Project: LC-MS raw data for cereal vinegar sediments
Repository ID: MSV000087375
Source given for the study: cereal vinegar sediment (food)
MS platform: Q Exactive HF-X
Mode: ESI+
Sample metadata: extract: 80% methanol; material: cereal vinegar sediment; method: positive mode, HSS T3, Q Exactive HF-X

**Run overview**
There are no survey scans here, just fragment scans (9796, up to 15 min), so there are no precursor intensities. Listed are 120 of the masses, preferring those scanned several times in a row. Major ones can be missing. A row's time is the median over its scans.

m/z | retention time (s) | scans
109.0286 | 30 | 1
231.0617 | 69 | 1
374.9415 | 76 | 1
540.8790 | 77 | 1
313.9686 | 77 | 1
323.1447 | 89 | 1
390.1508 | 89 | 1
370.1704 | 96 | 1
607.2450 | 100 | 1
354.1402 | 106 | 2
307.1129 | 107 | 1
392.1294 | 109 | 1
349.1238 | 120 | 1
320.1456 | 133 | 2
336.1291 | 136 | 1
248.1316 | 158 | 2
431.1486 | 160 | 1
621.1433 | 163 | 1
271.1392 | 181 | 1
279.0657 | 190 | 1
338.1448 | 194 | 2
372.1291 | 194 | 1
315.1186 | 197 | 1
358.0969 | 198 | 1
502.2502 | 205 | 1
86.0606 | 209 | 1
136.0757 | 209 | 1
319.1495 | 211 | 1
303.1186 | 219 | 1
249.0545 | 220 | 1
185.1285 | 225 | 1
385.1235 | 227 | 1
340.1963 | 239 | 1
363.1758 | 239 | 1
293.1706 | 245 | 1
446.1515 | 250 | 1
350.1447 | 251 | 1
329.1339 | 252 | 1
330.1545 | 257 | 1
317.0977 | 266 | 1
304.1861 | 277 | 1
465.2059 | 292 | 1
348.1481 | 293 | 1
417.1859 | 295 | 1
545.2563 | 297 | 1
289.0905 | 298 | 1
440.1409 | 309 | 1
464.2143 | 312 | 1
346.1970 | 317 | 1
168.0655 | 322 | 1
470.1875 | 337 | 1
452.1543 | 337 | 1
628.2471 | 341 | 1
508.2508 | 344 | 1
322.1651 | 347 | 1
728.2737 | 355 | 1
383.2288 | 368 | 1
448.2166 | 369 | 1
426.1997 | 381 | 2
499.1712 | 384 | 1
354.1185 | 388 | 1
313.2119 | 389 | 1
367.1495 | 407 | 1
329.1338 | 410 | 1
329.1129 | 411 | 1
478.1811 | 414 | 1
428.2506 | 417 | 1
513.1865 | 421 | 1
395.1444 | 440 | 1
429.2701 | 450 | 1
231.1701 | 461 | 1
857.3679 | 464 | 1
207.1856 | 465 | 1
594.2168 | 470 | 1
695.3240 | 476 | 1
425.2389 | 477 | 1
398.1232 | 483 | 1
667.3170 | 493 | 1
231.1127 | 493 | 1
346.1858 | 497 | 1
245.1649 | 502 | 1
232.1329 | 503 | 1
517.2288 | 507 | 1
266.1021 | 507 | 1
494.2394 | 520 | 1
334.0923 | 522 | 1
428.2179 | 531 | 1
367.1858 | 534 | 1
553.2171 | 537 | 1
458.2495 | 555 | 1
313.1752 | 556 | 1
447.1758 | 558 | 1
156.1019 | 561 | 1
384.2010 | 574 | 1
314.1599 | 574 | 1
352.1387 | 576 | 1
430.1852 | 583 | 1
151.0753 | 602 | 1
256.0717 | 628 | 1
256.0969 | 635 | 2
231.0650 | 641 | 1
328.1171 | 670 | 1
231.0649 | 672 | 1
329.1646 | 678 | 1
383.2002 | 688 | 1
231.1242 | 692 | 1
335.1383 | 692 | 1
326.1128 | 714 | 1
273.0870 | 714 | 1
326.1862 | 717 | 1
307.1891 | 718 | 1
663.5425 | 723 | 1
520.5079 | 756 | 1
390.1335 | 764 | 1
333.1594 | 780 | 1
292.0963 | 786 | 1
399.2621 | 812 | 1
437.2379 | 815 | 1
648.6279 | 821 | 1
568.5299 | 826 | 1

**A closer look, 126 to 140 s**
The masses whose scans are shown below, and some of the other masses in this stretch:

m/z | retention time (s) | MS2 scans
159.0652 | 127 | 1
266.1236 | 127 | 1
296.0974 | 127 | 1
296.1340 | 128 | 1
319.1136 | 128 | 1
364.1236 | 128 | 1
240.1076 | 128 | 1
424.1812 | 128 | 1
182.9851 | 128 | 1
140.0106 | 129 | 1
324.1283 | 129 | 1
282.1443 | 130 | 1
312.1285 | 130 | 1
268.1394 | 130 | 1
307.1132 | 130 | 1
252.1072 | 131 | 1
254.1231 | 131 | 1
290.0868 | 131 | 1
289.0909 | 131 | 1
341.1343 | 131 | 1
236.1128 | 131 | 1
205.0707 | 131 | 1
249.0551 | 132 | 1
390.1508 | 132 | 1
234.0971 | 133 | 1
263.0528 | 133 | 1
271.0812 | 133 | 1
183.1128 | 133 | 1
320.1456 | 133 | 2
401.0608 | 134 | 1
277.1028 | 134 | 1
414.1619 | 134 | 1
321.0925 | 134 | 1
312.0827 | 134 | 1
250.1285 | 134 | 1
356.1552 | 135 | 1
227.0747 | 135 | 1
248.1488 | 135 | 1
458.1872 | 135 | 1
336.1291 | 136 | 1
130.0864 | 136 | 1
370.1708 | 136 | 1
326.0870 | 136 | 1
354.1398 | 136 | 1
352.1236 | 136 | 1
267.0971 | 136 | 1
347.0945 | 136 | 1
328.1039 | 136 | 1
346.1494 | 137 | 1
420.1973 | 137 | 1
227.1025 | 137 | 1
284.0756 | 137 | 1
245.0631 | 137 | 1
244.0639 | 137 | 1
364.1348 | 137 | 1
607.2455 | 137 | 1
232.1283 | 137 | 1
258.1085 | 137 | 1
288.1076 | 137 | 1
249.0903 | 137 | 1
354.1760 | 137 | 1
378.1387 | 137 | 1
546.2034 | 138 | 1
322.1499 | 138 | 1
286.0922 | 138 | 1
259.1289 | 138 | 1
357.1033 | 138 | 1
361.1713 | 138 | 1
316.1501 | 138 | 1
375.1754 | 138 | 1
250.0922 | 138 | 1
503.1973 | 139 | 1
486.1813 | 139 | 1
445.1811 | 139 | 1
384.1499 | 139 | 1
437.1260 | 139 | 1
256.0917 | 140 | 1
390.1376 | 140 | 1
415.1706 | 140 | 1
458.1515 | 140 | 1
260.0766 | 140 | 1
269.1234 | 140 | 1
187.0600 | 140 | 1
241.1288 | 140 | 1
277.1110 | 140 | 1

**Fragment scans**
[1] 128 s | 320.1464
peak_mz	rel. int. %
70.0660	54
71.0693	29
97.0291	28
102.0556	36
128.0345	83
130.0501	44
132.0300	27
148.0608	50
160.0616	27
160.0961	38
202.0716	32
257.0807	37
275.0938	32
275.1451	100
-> C12H22N3O7+; most likely C12H21N3O7 as [M+H]+. No structure assigned. A better scan would help confirm this. (p = 0.73).
Fragment ions:
  70.0660 = C4H8N+
  97.0291 = C5H5O2+
  102.0556 = C4H8NO2+
  128.0345 = C5H6NO3+
  130.0501 = C5H8NO3+
  132.0300 = C4H6NO4+
  148.0608 = C5H10NO4+
  160.0616 = C6H10NO4+
  202.0716 = C8H12NO5+

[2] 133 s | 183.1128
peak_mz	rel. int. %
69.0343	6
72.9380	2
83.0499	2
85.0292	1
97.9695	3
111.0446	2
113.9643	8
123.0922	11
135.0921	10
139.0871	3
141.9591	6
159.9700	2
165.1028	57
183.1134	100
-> C9H15N2O2+; most likely C9H14N2O2 as [M+H]+. No structure assigned. (p = 0.75).
Fragment ions:
  69.0343 = C4H5O+
  123.0922 = C7H11N2+ (loss of C2H4O2)
  135.0921 = C8H11N2+ (loss of CH4O2)
  139.0871 = C7H11N2O+ (loss of C2H4O)
  165.1028 = C9H13N2O+ (loss of H2O)
  183.1134 = C9H15N2O2+ (precursor)

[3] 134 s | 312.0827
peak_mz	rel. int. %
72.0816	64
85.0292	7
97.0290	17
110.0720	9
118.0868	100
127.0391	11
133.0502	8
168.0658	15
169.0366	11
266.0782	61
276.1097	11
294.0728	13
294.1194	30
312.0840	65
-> Ion C12H14N3O7+; neutral C12H13N3O7, RDBE 8; structure open.
Fragment ions:
  72.0816 = C4H10N+
  85.0292 = C4H5O2+
  97.0290 = C5H5O2+
  110.0720 = C5H8N3+
  127.0391 = C6H7O3+
  133.0502 = C5H9O4+
  168.0658 = C8H10NO3+
  266.0782 = C11H12N3O5+ (loss of CH2O2)
  294.0728 = C12H12N3O6+ (loss of H2O)
  312.0840 = C12H14N3O7+ (precursor)

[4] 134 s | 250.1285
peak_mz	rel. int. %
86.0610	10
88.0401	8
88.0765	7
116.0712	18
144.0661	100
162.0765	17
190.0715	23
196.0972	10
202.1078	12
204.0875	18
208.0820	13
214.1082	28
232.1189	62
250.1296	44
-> C10H20NO6+; most likely C10H19NO6 as [M+H]+. No structure assigned. (p = 0.90).
Fragment ions:
  86.0610 = C4H8NO+
  88.0401 = C3H6NO2+
  88.0765 = C4H10NO+
  116.0712 = C5H10NO2+
  144.0661 = C6H10NO3+
  162.0765 = C6H12NO4+ (loss of C4H8O2)
  190.0715 = C7H12NO5+ (loss of C3H8O)
  196.0972 = C10H14NO3+ (loss of 3 H2O)
  202.1078 = C9H16NO4+ (loss of CH4O2)
  204.0875 = C8H14NO5+ (loss of C2H6O)
  208.0820 = C7H14NO6+ (loss of C3H6)
  214.1082 = C10H16NO4+ (loss of 2 H2O)
  232.1189 = C10H18NO5+ (loss of H2O)
  250.1296 = C10H20NO6+ (precursor)

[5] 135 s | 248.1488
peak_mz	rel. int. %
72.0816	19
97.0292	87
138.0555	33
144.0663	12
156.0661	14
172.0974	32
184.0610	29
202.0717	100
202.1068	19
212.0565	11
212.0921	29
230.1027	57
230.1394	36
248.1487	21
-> Best ion formula, uncertain: C11H22NO5+. The call may need more than this one scan.

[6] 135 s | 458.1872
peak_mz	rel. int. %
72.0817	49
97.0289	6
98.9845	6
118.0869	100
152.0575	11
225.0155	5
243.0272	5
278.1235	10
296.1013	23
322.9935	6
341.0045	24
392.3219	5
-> Fragments with one fitting formula: 118.0869 C5H12NO2+, 97.0289 C5H5O2+, 72.0817 C4H10N+.

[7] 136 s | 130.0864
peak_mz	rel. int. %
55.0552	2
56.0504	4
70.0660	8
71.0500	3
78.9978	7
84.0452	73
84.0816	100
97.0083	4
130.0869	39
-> Composition C6H12NO2+; not identified further. (p = 1.00). Likely class: Carboxylic acids and derivatives.
Fragment ions:
  70.0660 = C4H8N+ (loss of C2H4O2)
  84.0452 = C4H6NO+ (loss of C2H6O)
  84.0816 = C5H10N+ (loss of CH2O2)
  130.0869 = C6H12NO2+ (precursor)

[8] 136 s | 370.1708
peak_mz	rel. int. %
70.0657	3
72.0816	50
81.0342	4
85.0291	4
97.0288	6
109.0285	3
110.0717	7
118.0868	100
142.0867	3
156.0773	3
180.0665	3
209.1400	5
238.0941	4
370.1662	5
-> Tentative formulas, best first: C14H28NO10+ 0.83. Assuming C14H28NO10+: assigned ions: 209.1400 C9H21O5+, 97.0288 C5H5O2+, 81.0342 C5H5O+.

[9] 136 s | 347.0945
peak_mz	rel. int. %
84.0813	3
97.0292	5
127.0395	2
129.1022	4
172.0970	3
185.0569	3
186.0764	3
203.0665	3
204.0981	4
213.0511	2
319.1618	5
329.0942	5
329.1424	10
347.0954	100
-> Fragments with one fitting formula: 127.0395 C6H7O3+, 97.0292 C5H5O2+, 84.0813 C5H10N+. Possible markers: 84.0813 (lysine or pipecolate immonium).

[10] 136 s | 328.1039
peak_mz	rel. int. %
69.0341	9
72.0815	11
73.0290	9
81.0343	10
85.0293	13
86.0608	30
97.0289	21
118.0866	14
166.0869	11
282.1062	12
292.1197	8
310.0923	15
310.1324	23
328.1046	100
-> Fragments with one fitting formula: 118.0866 C5H12NO2+, 97.0289 C5H5O2+, 86.0608 C4H8NO+, 85.0293 C4H5O2+, 81.0343 C5H5O+, 73.0290 C3H5O2+, 72.0815 C4H10N+, 69.0341 C4H5O+.

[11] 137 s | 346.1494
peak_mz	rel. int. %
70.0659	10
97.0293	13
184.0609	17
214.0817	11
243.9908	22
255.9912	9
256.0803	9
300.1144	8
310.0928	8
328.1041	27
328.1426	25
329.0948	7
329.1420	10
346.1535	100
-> Fragments with one fitting formula: 97.0293 C5H5O2+, 70.0659 C4H8N+. Possible markers: 70.0659 (proline immonium).

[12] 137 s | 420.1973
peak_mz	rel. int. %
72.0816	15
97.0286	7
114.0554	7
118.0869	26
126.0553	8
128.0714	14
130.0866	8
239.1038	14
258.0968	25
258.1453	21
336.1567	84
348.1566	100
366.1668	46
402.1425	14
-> Losses from the precursor: 3 H2O to 366.1668, C6H10O5 to 258.1453. Tentative formulas, best first: C17H30N3O9+ 0.52. If right, neutral C17H29N3O9, [M+H]+. Assuming C17H30N3O9+: fragment formulas: 366.1668 C17H24N3O6+, 348.1566 C17H22N3O5+, 336.1567 C16H22N3O5+, 258.1453 C11H20N3O4+, 239.1038 C11H15N2O4+, 130.0866 C6H12NO2+, 128.0714 C6H10NO2+, 126.0553 C6H8NO2+, 118.0869 C5H12NO2+, 114.0554 C5H8NO2+, 97.0286 C5H5O2+, 72.0816 C4H10N+.

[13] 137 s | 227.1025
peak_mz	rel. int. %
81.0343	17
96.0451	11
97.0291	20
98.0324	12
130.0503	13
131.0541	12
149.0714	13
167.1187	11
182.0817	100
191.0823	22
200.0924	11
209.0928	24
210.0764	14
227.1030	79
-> Composition C10H15N2O4+; not identified further. (p = 1.00).
Fragment ions:
  81.0343 = C5H5O+
  96.0451 = C5H6NO+
  97.0291 = C5H5O2+
  130.0503 = C5H8NO3+ (loss of C5H7NO)
  149.0714 = C8H9N2O+ (loss of C2H6O3)
  182.0817 = C9H12NO3+ (loss of CH3NO)
  191.0823 = C10H11N2O2+ (loss of 2 H2O)
  200.0924 = C9H14NO4+ (loss of HCN)
  209.0928 = C10H13N2O3+ (loss of H2O)
  210.0764 = C10H12NO4+ (loss of NH3)
  227.1030 = C10H15N2O4+ (precursor)

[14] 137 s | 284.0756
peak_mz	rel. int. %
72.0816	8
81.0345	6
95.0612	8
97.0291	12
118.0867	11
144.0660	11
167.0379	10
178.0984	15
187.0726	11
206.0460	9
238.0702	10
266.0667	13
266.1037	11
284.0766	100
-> Losses from the precursor: H2O to 266.0667, CH2O2 to 238.0702. Fragments with one fitting formula: 144.0660 C6H10NO3+, 118.0867 C5H12NO2+, 97.0291 C5H5O2+, 95.0612 C5H7N2+, 81.0345 C5H5O+, 72.0816 C4H10N+.

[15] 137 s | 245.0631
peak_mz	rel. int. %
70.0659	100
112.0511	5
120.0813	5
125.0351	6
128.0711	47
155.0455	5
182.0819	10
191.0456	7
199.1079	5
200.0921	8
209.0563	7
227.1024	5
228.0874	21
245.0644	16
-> Fragments with one fitting formula: 155.0455 C6H7N2O3+, 125.0351 C5H5N2O2+.

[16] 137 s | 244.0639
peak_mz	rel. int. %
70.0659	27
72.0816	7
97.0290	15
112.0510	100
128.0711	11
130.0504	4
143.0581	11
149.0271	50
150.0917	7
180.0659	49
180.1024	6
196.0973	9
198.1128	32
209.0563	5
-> Fragments with one fitting formula: 150.0917 C9H12NO+, 128.0711 C6H10NO2+, 97.0290 C5H5O2+, 72.0816 C4H10N+, 70.0659 C4H8N+. Possible markers: 70.0659 (proline immonium).

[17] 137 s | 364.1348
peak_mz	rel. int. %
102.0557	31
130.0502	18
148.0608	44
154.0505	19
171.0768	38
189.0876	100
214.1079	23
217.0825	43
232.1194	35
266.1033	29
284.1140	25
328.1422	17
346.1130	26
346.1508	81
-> [M+H]+ of C13H21N3O9; a weak lead is Ser-Glu-Glu, NC(CO)C(=O)NC(CCC(=O)O)C(=O)NC(CCC(=O)O)C(=O)O or something close to it. (p = 0.50).
Fragment ions:
  102.0557 = C4H8NO2+
  130.0502 = C5H8NO3+
  148.0608 = C5H10NO4+
  154.0505 = C7H8NO3+
  171.0768 = C7H11N2O3+
  189.0876 = C7H13N2O4+
  214.1079 = C10H16NO4+
  217.0825 = C8H13N2O5+
  232.1194 = C10H18NO5+

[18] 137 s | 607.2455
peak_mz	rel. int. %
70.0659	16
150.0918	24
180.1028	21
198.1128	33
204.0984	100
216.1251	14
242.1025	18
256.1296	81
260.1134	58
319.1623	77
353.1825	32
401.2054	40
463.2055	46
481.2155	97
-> Tentative formulas, best first: C24H39N4O14+ 0.52. If right, neutral C24H38N4O14, [M+H]+. Assuming C24H39N4O14+: fragments: 481.2155 C18H33N4O11+, 401.2054 C17H29N4O7+, 319.1623 C12H23N4O6+, 260.1134 C11H18NO6+, 256.1296 C11H18N3O4+, 242.1025 C11H16NO5+, 204.0984 C7H14N3O4+, 198.1128 C10H16NO3+, 180.1028 C10H14NO2+, 150.0918 C9H12NO+, 70.0659 C4H8N+.

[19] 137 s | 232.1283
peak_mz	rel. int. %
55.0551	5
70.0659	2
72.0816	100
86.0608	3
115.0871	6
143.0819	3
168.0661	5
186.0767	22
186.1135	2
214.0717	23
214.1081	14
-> C9H18N3O4+; most likely C9H17N3O4 as [M+H]+. No structure assigned. (p = 0.74).
Fragment ions:
  55.0551 = C4H7+
  72.0816 = C4H10N+
  115.0871 = C5H11N2O+
  168.0661 = C8H10NO3+
  186.0767 = C8H12NO4+ (loss of CH6N2)

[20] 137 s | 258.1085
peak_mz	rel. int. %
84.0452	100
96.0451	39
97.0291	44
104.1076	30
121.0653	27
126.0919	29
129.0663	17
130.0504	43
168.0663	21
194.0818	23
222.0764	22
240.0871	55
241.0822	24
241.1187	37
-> Best ion formula, uncertain: C10H16N3O5+. (p = 0.65).
Fragment ions:
  84.0452 = C4H6NO+
  96.0451 = C5H6NO+
  97.0291 = C5H5O2+
  121.0653 = C8H9O+
  126.0919 = C7H12NO+
  129.0663 = C5H9N2O2+
  130.0504 = C5H8NO3+
  168.0663 = C8H10NO3+ (loss of C2H6N2O2)
  241.0822 = C10H13N2O5+ (loss of NH3)

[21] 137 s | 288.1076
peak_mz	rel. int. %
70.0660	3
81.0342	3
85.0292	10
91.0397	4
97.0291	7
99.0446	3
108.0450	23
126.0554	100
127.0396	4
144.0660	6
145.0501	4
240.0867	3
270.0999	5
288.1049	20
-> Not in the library, but it fragments like 2-methyl-3-[(2S,3R,4S,5S,6R)-3,4,5-trihydroxy-6-(hydroxymethyl)oxan-2-yl]oxypyran-4-one (Cc1occc(=O)c1OC1OC(CO)C(O)C(O)C1O) offset by -0.9840 = +HN -O. 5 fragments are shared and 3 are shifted. So [M+H]+ of C12H17NO7. The formula is firmer than the structure.
Fragment ions:
  81.0342 = C5H5O+
  85.0292 = C4H5O2+
  91.0397 = C3H7O3+
  97.0291 = C5H5O2+
  108.0450 = C6H6NO+
  126.0554 = C6H8NO2+
  127.0396 = C6H7O3+
  144.0660 = C6H10NO3+
  145.0501 = C6H9O4+

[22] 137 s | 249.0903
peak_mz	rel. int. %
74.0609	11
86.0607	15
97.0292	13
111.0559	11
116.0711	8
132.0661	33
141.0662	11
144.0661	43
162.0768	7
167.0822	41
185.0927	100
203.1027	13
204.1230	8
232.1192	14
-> Tentative formulas, best first: C9H17N2O4S+ 0.78. If right, neutral C9H16N2O4S, [M+H]+. Assuming C9H17N2O4S+: assigned product ions: 203.1027 C8H15N2O4+, 185.0927 C8H13N2O3+, 167.0822 C8H11N2O2+, 162.0768 C6H12NO4+, 144.0661 C6H10NO3+, 141.0662 C6H9N2O2+, 132.0661 C5H10NO3+, 116.0711 C5H10NO2+, 111.0559 C5H7N2O+, 97.0292 C5H5O2+, 86.0607 C4H8NO+, 74.0609 C3H8NO+.

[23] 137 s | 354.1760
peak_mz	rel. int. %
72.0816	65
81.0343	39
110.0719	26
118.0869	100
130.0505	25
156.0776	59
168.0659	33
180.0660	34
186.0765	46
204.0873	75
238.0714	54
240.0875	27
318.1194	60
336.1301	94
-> Best ion formula, uncertain: C14H28NO9+. (p = 0.53).
Fragment ions:
  72.0816 = C4H10N+
  81.0343 = C5H5O+
  118.0869 = C5H12NO2+
  130.0505 = C5H8NO3+
  168.0659 = C8H10NO3+
  180.0660 = C9H10NO3+
  186.0765 = C8H12NO4+
  204.0873 = C8H14NO5+
  238.0714 = C11H12NO5+
  240.0875 = C11H14NO5+

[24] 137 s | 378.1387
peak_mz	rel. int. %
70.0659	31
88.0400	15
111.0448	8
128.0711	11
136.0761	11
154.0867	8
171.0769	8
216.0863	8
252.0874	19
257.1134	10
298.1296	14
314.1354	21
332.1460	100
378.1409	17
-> Fragments with one fitting formula: 171.0769 C7H11N2O3+, 154.0867 C8H12NO2+, 136.0761 C8H10NO+, 128.0711 C6H10NO2+, 111.0448 C6H7O2+, 88.0400 C3H6NO2+, 70.0659 C4H8N+. Possible markers: 70.0659 (proline immonium).

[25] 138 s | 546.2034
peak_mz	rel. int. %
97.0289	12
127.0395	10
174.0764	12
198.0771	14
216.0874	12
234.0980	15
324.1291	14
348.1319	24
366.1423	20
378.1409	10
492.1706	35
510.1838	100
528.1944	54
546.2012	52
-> Losses from the precursor: H2O to 528.1944, 2 H2O to 510.1838, C6H12O6 to 366.1423. Fragments with one fitting formula: 127.0395 C6H7O3+, 97.0289 C5H5O2+.

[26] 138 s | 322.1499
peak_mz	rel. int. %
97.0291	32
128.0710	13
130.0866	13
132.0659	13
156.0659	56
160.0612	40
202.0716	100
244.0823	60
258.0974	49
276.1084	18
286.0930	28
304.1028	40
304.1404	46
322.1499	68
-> C13H24NO8+; most likely C13H23NO8 as [M+H]+. No structure assigned. (p = 0.85).
Fragment ions:
  97.0291 = C5H5O2+
  128.0710 = C6H10NO2+
  130.0866 = C6H12NO2+
  132.0659 = C5H10NO3+
  156.0659 = C7H10NO3+
  160.0612 = C6H10NO4+
  202.0716 = C8H12NO5+
  244.0823 = C10H14NO6+
  258.0974 = C11H16NO6+
  276.1084 = C11H18NO7+ (loss of C2H6O)
  304.1404 = C13H22NO7+ (loss of H2O)
  322.1499 = C13H24NO8+ (precursor)

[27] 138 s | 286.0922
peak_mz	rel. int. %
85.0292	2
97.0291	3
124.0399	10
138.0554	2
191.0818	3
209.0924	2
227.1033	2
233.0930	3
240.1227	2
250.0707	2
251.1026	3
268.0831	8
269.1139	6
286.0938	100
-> Composition C12H16NO7+; not identified further. (p = 0.98).
Fragment ions:
  85.0292 = C4H5O2+
  97.0291 = C5H5O2+
  124.0399 = C6H6NO2+
  138.0554 = C7H8NO2+
  268.0831 = C12H14NO6+ (loss of H2O)
  286.0938 = C12H16NO7+ (precursor)

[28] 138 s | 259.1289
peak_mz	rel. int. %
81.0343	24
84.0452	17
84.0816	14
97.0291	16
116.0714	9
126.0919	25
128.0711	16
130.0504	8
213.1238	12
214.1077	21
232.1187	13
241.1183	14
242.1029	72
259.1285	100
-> Composition C11H19N2O5+; not identified further. (p = 1.00).
Fragment ions:
  81.0343 = C5H5O+
  84.0452 = C4H6NO+
  84.0816 = C5H10N+
  97.0291 = C5H5O2+
  116.0714 = C5H10NO2+
  126.0919 = C7H12NO+
  128.0711 = C6H10NO2+
  130.0504 = C5H8NO3+
  213.1238 = C10H17N2O3+ (loss of CH2O2)
  214.1077 = C10H16NO4+ (loss of CH3NO)
  232.1187 = C10H18NO5+ (loss of HCN)
  242.1029 = C11H16NO5+ (loss of NH3)
  259.1285 = C11H19N2O5+ (precursor)

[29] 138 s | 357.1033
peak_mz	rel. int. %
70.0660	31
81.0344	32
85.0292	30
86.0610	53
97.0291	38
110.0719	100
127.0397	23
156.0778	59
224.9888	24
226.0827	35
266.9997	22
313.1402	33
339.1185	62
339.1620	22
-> Fragments with one fitting formula: 156.0778 C6H10N3O2+, 127.0397 C6H7O3+, 110.0719 C5H8N3+, 97.0291 C5H5O2+, 86.0610 C4H8NO+, 85.0292 C4H5O2+, 81.0344 C5H5O+, 70.0660 C4H8N+. Possible markers: 110.0719 (histidine immonium), 70.0660 (proline immonium).

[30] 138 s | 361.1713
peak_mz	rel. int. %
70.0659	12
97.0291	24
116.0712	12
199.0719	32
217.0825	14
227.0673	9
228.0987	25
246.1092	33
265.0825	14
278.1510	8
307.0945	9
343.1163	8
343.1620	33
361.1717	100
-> Best ion formula, uncertain: C14H25N4O7+. This ion alone may not settle the call. (p = 0.86).
Fragment ions:
  70.0659 = C4H8N+
  97.0291 = C5H5O2+
  116.0712 = C5H10NO2+
  199.0719 = C8H11N2O4+
  217.0825 = C8H13N2O5+
  227.0673 = C9H11N2O5+
  228.0987 = C9H14N3O4+
  246.1092 = C9H16N3O5+
  265.0825 = C12H13N2O5+
  343.1620 = C14H23N4O6+ (loss of H2O)
  361.1717 = C14H25N4O7+ (precursor)

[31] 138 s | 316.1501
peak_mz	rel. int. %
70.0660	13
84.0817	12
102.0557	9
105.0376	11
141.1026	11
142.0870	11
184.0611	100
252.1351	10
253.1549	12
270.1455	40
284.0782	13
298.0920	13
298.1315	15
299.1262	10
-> Composition C13H22N3O6+; not identified further. (p = 0.99).
Fragment ions:
  70.0660 = C4H8N+
  84.0817 = C5H10N+
  102.0557 = C4H8NO2+
  141.1026 = C7H13N2O+
  142.0870 = C7H12NO2+
  184.0611 = C8H10NO4+
  252.1351 = C12H18N3O3+ (loss of CH2O2 + H2O)
  270.1455 = C12H20N3O4+ (loss of CH2O2)
  299.1262 = C13H19N2O6+ (loss of NH3)

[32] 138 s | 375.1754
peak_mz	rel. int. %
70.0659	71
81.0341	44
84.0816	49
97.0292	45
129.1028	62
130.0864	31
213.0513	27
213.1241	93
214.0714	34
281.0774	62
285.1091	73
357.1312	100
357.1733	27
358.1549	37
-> Losses from the precursor: C6H10O5 to 213.1241. Fragments with one fitting formula: 129.1028 C6H13N2O+, 97.0292 C5H5O2+, 84.0816 C5H10N+, 81.0341 C5H5O+, 70.0659 C4H8N+. Possible markers: 84.0816 (lysine or pipecolate immonium), 70.0659 (proline immonium).

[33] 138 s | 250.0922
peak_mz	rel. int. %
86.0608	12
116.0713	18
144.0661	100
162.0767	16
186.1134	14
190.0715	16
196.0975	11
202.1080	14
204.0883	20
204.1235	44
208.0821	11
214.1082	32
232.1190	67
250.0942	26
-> Composition C9H16NO7+; not identified further. (p = 0.91).
Fragment ions:
  86.0608 = C4H8NO+
  116.0713 = C5H10NO2+
  144.0661 = C6H10NO3+
  162.0767 = C6H12NO4+ (loss of C3H4O3)
  190.0715 = C7H12NO5+ (loss of C2H4O2)
  204.0883 = C8H14NO5+ (loss of CH2O2)
  208.0821 = C7H14NO6+ (loss of C2H2O)
  250.0942 = C9H16NO7+ (precursor)

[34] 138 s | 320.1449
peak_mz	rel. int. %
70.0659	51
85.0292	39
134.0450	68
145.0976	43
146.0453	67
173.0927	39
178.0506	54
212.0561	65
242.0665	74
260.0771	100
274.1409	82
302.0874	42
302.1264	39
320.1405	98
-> Losses from the precursor: CH2O2 to 274.1409. Fragments with one fitting formula: 173.0927 C7H13N2O3+, 145.0976 C6H13N2O2+, 85.0292 C4H5O2+, 70.0659 C4H8N+. Possible markers: 70.0659 (proline immonium).

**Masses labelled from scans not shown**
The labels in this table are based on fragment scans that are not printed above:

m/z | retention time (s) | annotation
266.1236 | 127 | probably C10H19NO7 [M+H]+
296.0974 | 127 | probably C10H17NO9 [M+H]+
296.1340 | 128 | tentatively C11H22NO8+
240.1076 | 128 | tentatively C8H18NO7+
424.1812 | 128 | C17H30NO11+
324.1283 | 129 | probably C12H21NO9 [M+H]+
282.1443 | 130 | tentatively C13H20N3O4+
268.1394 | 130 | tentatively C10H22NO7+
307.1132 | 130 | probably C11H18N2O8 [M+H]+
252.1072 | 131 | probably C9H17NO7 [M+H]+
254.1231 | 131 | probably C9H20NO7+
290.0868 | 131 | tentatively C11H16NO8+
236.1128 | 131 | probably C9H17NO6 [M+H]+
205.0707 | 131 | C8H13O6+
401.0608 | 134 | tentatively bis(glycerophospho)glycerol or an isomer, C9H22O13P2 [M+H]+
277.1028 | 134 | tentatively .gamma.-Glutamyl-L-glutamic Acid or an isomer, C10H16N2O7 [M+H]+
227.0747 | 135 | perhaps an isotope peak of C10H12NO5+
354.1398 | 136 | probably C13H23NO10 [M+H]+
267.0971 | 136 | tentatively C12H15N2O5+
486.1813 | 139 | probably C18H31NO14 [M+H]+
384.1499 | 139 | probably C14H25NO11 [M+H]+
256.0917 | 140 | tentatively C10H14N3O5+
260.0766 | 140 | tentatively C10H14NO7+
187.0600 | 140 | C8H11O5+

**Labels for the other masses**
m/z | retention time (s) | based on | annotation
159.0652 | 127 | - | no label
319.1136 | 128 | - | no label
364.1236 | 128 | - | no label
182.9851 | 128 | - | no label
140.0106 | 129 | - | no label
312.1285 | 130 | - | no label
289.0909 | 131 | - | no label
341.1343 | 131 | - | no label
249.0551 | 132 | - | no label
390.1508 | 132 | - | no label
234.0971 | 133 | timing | probably [M+H-H2O]+ of the molecule that gives 252.1072 (C9H17NO7)
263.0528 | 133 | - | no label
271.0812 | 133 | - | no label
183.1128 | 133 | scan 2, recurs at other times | probably C9H14N2O2 [M+H]+ (perhaps background, or a peak's tail)
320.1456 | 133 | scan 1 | probably C12H21N3O7 [M+H]+
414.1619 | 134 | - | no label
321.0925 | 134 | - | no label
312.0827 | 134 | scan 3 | C12H14N3O7+
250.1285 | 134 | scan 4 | probably C10H19NO6 [M+H]+
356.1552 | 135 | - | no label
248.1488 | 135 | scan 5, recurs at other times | tentatively C11H22NO5+ (perhaps background, or a peak's tail)
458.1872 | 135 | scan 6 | no label
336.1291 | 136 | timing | probably [M+H-H2O]+ of the molecule that gives 354.1398 (C13H23NO10)
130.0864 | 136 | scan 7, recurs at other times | C6H12NO2+ (perhaps background, or a peak's tail)
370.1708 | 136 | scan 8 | no label
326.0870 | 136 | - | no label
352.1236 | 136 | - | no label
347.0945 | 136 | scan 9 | no label
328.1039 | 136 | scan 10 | no label
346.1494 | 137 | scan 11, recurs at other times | no label (perhaps background, or a peak's tail)
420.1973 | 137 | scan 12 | no label
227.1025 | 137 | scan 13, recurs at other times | C10H15N2O4+ (perhaps background, or a peak's tail)
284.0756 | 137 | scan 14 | no label
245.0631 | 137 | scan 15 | no label
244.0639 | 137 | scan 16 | no label
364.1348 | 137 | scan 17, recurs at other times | tentatively Ser-Glu-Glu or an isomer, C13H21N3O9 [M+H]+ (perhaps background, or a peak's tail)
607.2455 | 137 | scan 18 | no label
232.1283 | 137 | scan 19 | probably C9H17N3O4 [M+H]+
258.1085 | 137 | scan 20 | tentatively C10H16N3O5+
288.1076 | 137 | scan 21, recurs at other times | probably C12H17NO7 [M+H]+ (perhaps background, or a peak's tail)
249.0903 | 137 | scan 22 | no label
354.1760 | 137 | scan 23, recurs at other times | tentatively C14H28NO9+ (perhaps background, or a peak's tail)
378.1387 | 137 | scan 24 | no label
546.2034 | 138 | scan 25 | no label
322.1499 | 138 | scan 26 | probably C13H23NO8 [M+H]+
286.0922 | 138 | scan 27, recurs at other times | C12H16NO7+ (perhaps background, or a peak's tail)
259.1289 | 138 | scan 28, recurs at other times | C11H19N2O5+ (perhaps background, or a peak's tail)
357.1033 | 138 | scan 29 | no label
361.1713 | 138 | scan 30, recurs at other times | tentatively C14H25N4O7+ (perhaps background, or a peak's tail)
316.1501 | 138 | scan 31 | C13H22N3O6+
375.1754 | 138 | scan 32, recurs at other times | no label (perhaps background, or a peak's tail)
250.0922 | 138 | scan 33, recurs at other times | C9H16NO7+ (perhaps background, or a peak's tail)
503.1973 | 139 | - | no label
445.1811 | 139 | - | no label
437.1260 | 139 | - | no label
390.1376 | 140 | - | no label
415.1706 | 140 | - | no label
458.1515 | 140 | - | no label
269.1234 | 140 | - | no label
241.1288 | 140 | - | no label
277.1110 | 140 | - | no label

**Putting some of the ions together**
- At 131 s, 2 masses probably come from one molecule, C9H17NO7: 252.1072 [M+H]+ and 234.0971 [M+H-H2O]+.
- At 136 s, 2 masses probably come from one molecule, C13H23NO10: 354.1398 [M+H]+ and 336.1291 [M+H-H2O]+.